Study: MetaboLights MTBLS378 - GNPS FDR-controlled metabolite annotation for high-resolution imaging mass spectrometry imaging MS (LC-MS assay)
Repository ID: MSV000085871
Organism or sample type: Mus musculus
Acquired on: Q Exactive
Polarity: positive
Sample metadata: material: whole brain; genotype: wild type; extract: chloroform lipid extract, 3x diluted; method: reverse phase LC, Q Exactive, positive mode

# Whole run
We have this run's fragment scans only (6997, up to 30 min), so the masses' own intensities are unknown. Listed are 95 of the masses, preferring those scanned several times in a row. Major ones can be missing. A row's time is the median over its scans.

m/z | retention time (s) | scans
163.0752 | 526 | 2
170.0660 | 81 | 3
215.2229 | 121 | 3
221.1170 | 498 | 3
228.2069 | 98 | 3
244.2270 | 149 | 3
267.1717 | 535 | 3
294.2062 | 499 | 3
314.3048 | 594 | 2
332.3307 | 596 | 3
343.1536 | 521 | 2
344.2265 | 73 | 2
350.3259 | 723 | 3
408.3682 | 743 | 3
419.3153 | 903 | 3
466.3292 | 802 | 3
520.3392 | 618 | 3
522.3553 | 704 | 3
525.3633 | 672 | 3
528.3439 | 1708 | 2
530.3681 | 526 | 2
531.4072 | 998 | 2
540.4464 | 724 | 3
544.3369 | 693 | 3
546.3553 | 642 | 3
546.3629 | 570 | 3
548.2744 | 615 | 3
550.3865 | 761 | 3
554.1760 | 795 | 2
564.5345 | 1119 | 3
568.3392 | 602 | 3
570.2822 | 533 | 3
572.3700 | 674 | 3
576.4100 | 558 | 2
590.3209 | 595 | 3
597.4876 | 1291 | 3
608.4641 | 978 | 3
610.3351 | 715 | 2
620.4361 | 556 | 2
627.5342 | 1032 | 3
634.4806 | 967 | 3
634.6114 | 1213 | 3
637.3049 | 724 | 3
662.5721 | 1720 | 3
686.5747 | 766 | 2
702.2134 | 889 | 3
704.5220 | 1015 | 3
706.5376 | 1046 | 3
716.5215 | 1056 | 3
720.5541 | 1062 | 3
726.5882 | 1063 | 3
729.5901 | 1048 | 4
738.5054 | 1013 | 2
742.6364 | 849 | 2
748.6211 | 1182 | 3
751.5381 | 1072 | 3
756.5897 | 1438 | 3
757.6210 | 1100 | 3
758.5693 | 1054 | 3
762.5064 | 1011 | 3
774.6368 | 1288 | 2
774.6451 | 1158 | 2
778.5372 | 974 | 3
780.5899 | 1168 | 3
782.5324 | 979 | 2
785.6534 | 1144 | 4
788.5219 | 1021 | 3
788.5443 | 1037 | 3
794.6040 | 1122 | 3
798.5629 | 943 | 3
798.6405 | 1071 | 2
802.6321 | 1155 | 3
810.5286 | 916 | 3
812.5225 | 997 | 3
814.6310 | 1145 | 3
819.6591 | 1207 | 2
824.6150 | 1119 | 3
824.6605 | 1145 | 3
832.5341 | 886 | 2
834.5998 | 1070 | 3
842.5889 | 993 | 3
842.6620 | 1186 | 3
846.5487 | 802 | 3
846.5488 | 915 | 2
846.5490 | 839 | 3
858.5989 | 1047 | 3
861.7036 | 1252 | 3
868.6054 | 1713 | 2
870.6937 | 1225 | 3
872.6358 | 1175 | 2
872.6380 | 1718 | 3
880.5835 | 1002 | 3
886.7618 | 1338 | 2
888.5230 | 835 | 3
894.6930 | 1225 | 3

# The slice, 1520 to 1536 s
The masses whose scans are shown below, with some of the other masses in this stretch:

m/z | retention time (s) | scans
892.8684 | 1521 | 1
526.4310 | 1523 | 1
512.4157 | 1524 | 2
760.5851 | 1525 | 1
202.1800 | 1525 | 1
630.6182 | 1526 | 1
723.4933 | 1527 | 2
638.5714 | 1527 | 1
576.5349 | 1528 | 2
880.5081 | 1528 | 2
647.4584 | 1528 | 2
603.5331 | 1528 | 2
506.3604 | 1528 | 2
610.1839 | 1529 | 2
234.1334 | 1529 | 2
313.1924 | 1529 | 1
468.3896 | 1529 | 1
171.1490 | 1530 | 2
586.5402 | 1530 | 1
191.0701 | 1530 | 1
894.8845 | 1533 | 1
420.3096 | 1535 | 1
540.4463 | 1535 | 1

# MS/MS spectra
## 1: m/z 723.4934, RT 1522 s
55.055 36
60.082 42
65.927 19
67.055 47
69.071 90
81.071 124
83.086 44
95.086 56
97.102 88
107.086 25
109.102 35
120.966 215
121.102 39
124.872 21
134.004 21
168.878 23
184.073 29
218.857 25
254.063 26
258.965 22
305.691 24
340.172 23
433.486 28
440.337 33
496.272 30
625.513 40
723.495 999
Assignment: Tentative composition C39H73NaO8P+.
Peaks:
- 55.055 C4H7+
- 67.055 C5H7+
- 69.071 C5H9+
- 81.071 C6H9+
- 83.086 C6H11+
- 95.086 C7H11+
- 97.102 C7H13+
- 107.086 C8H11+
- 109.102 C8H13+
- 121.102 C9H13+
- 723.495 C39H73NaO8P+ precursor

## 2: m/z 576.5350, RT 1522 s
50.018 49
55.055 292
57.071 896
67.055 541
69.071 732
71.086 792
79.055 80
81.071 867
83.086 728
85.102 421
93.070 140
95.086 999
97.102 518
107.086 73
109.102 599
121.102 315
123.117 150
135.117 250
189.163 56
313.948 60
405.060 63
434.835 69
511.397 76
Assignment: C37H70NO3+; most likely C37H66O3 as [M+NH4]+. No structure assigned.
Chance of each structure for C37H66O3 [M+NH4]+:
- Epomusenin A, CCCCCCCCCCCCC=CCCC1OC1CCCCCCCCCCCCCCC1=CC(C)OC1=O 0.07
- CCCCCCCCCCCCCCC1OC1CCC=CCCCCCCCCCCCCC1=CC(C)OC1=O (in silico) 0.04
- other 0.89
Peaks:
- 55.055 C4H7+
- 57.071 C4H9+
- 67.055 C5H7+
- 69.071 C5H9+
- 71.086 C5H11+
- 79.055 C6H7+
- 81.071 C6H9+
- 83.086 C6H11+
- 85.102 C6H13+
- 93.070 C7H9+
- 95.086 C7H11+
- 97.102 C7H13+
- 107.086 C8H11+
- 109.102 C8H13+
- 121.102 C9H13+
- 123.117 C9H15+
- 135.117 C10H15+

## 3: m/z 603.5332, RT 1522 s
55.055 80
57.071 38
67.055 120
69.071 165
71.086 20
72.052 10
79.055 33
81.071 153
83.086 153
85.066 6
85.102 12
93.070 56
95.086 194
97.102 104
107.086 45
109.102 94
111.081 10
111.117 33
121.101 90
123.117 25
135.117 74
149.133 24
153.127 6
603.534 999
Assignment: C39H71O4+; most likely C39H72O5 as [M+H-H2O]+. No structure assigned. Likely class: Glycerolipids.
Peaks:
- 55.055 C4H7+
- 57.071 C4H9+
- 67.055 C5H7+
- 69.071 C5H9+
- 71.086 C5H11+
- 79.055 C6H7+
- 81.071 C6H9+
- 83.086 C6H11+
- 85.102 C6H13+
- 93.070 C7H9+
- 95.086 C7H11+
- 97.102 C7H13+
- 107.086 C8H11+
- 109.102 C8H13+
- 111.081 C7H11O+
- 111.117 C8H15+
- 121.101 C9H13+
- 123.117 C9H15+
- 135.117 C10H15+
- 149.133 C11H17+
- 603.534 C39H71O4+ precursor

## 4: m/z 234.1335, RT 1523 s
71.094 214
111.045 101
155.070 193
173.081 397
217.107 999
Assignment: Ion formula C10H20NO5+; adduct and structure open.
Peaks:
- 111.045 C6H7O2+
- 155.070 C8H11O3+
- 173.081 C8H13O4+
- 217.107 C10H17O5+

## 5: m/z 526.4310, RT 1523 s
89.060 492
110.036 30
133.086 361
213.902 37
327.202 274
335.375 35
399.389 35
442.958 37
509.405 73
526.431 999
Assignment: C27H60NO8+; most likely C27H56O8 as [M+NH4]+. No structure assigned. Likely class: Organooxygen compounds.
Chance of each structure for C27H56O8 [M+NH4]+:
- CCCCCCCCCCCCCOCCOCCOCCOCCOCCOCCOCCO 0.19
- CCCCCCCCCCCC(C)OCCOCCOCCOCCOCCOCCOCCO (in silico) 0.10
- other 0.71
Peaks:
- 327.202 C14H31O8+
- 526.431 C27H60NO8+ precursor

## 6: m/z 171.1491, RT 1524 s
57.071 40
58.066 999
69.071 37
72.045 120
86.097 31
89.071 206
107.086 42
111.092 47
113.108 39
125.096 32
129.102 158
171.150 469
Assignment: Ion formula C9H19N2O+; adduct and structure open.
Chance of each structure for C9H18N2O [M+H]+:
- 3-Cyclohexyl-1,1-dimethylurea, CN(C)C(=O)NC1CCCCC1 0.11
- other 0.89
Peaks:
- 57.071 C4H9+
- 58.066 C3H8N+
- 72.045 C3H6NO+
- 89.071 C3H9N2O+
- 107.086 C8H11+
- 111.092 C6H11N2+
- 129.102 C6H13N2O+
- 171.150 C9H19N2O+ precursor

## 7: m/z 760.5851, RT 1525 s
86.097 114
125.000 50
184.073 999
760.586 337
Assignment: phosphatidylcholine; PC 34:1; C42H82NO8P; [M+H]+.
Peaks:
- 86.097 C5H12N+
- 125.000 C2H6O4P+
- 760.586 C42H83NO8P+ precursor

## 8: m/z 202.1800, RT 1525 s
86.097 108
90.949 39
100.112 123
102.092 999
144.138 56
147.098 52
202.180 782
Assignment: Ion formula C11H24NO2+; adduct and structure open.
Chance of each structure for C11H20O2 [M+NH4]+:
- Cyclohexyl isovalerate, CC(C)CC(=O)OC1CCCCC1 0.27
- other 0.73
Peaks:
- 86.097 C5H12N+
- 100.112 C6H14N+
- 102.092 C5H12NO+
- 144.138 C8H18NO+
- 202.180 C11H24NO2+ precursor

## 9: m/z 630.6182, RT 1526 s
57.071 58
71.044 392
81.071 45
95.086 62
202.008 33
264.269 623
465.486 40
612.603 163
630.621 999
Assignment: Cer 18:1;O2/24:1, C42H81NO3, [M+H-H2O]+; ceramide by its class-specific fragments.
Peaks:
- 57.071 C4H9+
- 81.071 C6H9+
- 95.086 C7H11+
- 264.269 C18H34N+
- 630.621 C42H80NO2+ precursor

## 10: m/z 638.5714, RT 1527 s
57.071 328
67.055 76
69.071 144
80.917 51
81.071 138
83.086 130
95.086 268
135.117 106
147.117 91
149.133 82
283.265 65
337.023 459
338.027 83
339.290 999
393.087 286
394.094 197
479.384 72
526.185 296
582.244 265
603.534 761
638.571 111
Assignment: [M+NH4]+ of DG 18:1_18:1, C39H72O5 (rule-based lipid annotation). Double-bond positions are not determined.
Peaks:
- 57.071 C4H9+
- 67.055 C5H7+
- 69.071 C5H9+
- 81.071 C6H9+
- 83.086 C6H11+
- 95.086 C7H11+
- 135.117 C10H15+
- 147.117 C11H15+
- 149.133 C11H17+
- 283.265 C18H35O2+
- 339.290 C21H39O3+
- 638.571 C39H76NO5+ precursor

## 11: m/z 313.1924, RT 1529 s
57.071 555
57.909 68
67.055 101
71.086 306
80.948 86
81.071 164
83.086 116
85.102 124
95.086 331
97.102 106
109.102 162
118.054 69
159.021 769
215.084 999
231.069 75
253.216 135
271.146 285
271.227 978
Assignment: Tentative composition C17H30O3P+. A better scan would help confirm this.
Peaks:
- 57.071 C4H9+
- 67.055 C5H7+
- 71.086 C5H11+
- 81.071 C6H9+
- 83.086 C6H11+
- 85.102 C6H13+
- 95.086 C7H11+
- 97.102 C7H13+
- 109.102 C8H13+
- 159.021 C6H8O3P+
- 215.084 C10H16O3P+

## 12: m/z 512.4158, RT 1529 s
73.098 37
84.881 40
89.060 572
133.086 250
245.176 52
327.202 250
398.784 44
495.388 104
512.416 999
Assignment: C26H58NO8+; most likely C26H54O8 as [M+NH4]+. No structure assigned.
Peaks:
- 89.060 C4H9O2+
- 133.086 C6H13O3+
- 245.176 C13H25O4+
- 327.202 C14H31O8+
- 512.416 C26H58NO8+ precursor

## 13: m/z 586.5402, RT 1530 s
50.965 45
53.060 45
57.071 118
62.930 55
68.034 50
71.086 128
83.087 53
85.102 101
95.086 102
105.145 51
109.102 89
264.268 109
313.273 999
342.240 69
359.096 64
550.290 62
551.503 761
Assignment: Level 3: DG 16:0_16:0 | C35H68O5 | [M+NH4]+.
Peaks:
- 57.071 C4H9+
- 71.086 C5H11+
- 83.087 C6H11+
- 85.102 C6H13+
- 95.086 C7H11+
- 109.102 C8H13+

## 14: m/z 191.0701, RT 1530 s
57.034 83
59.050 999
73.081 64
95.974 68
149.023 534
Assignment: Tentative composition C11H11O3+.
Chance of each structure for C11H10O3 [M+H]+:
- 2,12-dioxatricyclo[9.1.1.03,8]trideca-3,5,7,9-tetraen-9-ol, OC1=CC2CC(Oc3ccccc31)O2 0.14
- other 0.86
Peaks:
- 57.034 C3H5O+
- 59.050 C3H7O+
- 149.023 C8H5O3+

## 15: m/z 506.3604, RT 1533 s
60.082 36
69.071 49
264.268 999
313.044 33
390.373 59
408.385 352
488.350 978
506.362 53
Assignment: Ion formula C26H53NO6P+; adduct and structure open.

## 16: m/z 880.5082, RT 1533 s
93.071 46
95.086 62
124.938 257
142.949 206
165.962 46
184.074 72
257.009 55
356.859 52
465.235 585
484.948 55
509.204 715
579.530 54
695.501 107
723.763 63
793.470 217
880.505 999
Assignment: Fragments with one fitting formula: 95.086 C7H11+, 93.071 C7H9+. No confident formula. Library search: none.

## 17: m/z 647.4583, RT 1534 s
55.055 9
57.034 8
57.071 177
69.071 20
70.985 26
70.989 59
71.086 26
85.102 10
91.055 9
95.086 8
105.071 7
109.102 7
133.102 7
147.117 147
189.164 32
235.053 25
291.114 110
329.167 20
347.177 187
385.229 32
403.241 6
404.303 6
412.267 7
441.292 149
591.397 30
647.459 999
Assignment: C42H64O3P+; most likely C42H63O3P as [M+H]+. No structure assigned.
Peaks:
- 55.055 C4H7+
- 57.071 C4H9+
- 69.071 C5H9+
- 71.086 C5H11+
- 85.102 C6H13+
- 91.055 C7H7+
- 95.086 C7H11+
- 147.117 C11H15+
- 189.164 C14H21+
- 235.053 C12H12O3P+
- 591.397 C38H56O3P+
- 647.459 C42H64O3P+ precursor

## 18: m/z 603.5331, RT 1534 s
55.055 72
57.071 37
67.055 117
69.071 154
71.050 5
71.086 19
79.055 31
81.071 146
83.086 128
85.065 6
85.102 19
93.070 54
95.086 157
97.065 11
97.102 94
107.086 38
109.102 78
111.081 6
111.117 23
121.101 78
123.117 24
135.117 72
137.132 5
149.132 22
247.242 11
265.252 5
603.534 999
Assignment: C39H71O4+; most likely C39H72O5 as [M+H-H2O]+. No structure assigned. Likely class: Glycerolipids.
Peaks:
- 55.055 C4H7+
- 57.071 C4H9+
- 67.055 C5H7+
- 69.071 C5H9+
- 71.086 C5H11+
- 79.055 C6H7+
- 81.071 C6H9+
- 83.086 C6H11+
- 85.102 C6H13+
- 93.070 C7H9+
- 95.086 C7H11+
- 97.065 C6H9O+
- 97.102 C7H13+
- 107.086 C8H11+
- 109.102 C8H13+
- 111.117 C8H15+
- 121.101 C9H13+
- 123.117 C9H15+
- 135.117 C10H15+
- 149.132 C11H17+
- 603.534 C39H71O4+ precursor

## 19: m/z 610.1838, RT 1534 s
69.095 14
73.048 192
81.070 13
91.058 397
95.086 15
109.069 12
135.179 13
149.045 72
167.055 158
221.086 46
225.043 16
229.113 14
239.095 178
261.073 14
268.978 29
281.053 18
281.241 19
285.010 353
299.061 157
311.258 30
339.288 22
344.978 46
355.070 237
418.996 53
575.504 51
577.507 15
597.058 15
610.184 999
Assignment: Likely siloxane background ion.

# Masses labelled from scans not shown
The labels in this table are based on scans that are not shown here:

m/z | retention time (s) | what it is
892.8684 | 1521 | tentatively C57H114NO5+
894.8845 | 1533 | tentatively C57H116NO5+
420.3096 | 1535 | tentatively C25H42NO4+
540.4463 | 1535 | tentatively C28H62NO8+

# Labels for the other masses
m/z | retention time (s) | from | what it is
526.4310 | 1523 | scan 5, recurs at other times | probably C27H56O8 [M+NH4]+ (perhaps background, or a peak's tail)
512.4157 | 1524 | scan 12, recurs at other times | probably C26H54O8 [M+NH4]+ (perhaps background, or a peak's tail)
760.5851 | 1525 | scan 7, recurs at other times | PC 34:1, C42H82NO8P [M+H]+ (perhaps background, or a peak's tail)
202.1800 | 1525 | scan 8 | C11H24NO2+
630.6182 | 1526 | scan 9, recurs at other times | Cer 18:1;O2/24:1, C42H81NO3 [M+H-H2O]+ (perhaps background, or a peak's tail)
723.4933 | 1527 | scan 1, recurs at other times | tentatively C39H73NaO8P+ (perhaps background, or a peak's tail)
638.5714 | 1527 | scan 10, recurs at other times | DG 18:1_18:1, C39H72O5 [M+NH4]+ (perhaps background, or a peak's tail)
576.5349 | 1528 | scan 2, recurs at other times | probably C37H66O3 [M+NH4]+ (perhaps background, or a peak's tail)
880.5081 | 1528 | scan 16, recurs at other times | no label (perhaps background, or a peak's tail)
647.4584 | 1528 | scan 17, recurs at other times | probably C42H63O3P [M+H]+ (perhaps background, or a peak's tail)
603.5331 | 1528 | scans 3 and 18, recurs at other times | probably C39H72O5 [M+H-H2O]+ (perhaps background, or a peak's tail)
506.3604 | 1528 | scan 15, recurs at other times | probably C26H53NO6P+ (perhaps background, or a peak's tail)
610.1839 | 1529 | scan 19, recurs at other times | probably a siloxane background ion (perhaps background, or a peak's tail)
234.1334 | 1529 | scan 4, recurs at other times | C10H20NO5+ (perhaps background, or a peak's tail)
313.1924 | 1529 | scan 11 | tentatively C17H30O3P+
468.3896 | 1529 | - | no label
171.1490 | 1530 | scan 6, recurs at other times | C9H19N2O+ (perhaps background, or a peak's tail)
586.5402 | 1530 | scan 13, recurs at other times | DG 16:0_16:0, C35H68O5 [M+NH4]+ (perhaps background, or a peak's tail)
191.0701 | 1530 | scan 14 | tentatively C11H11O3+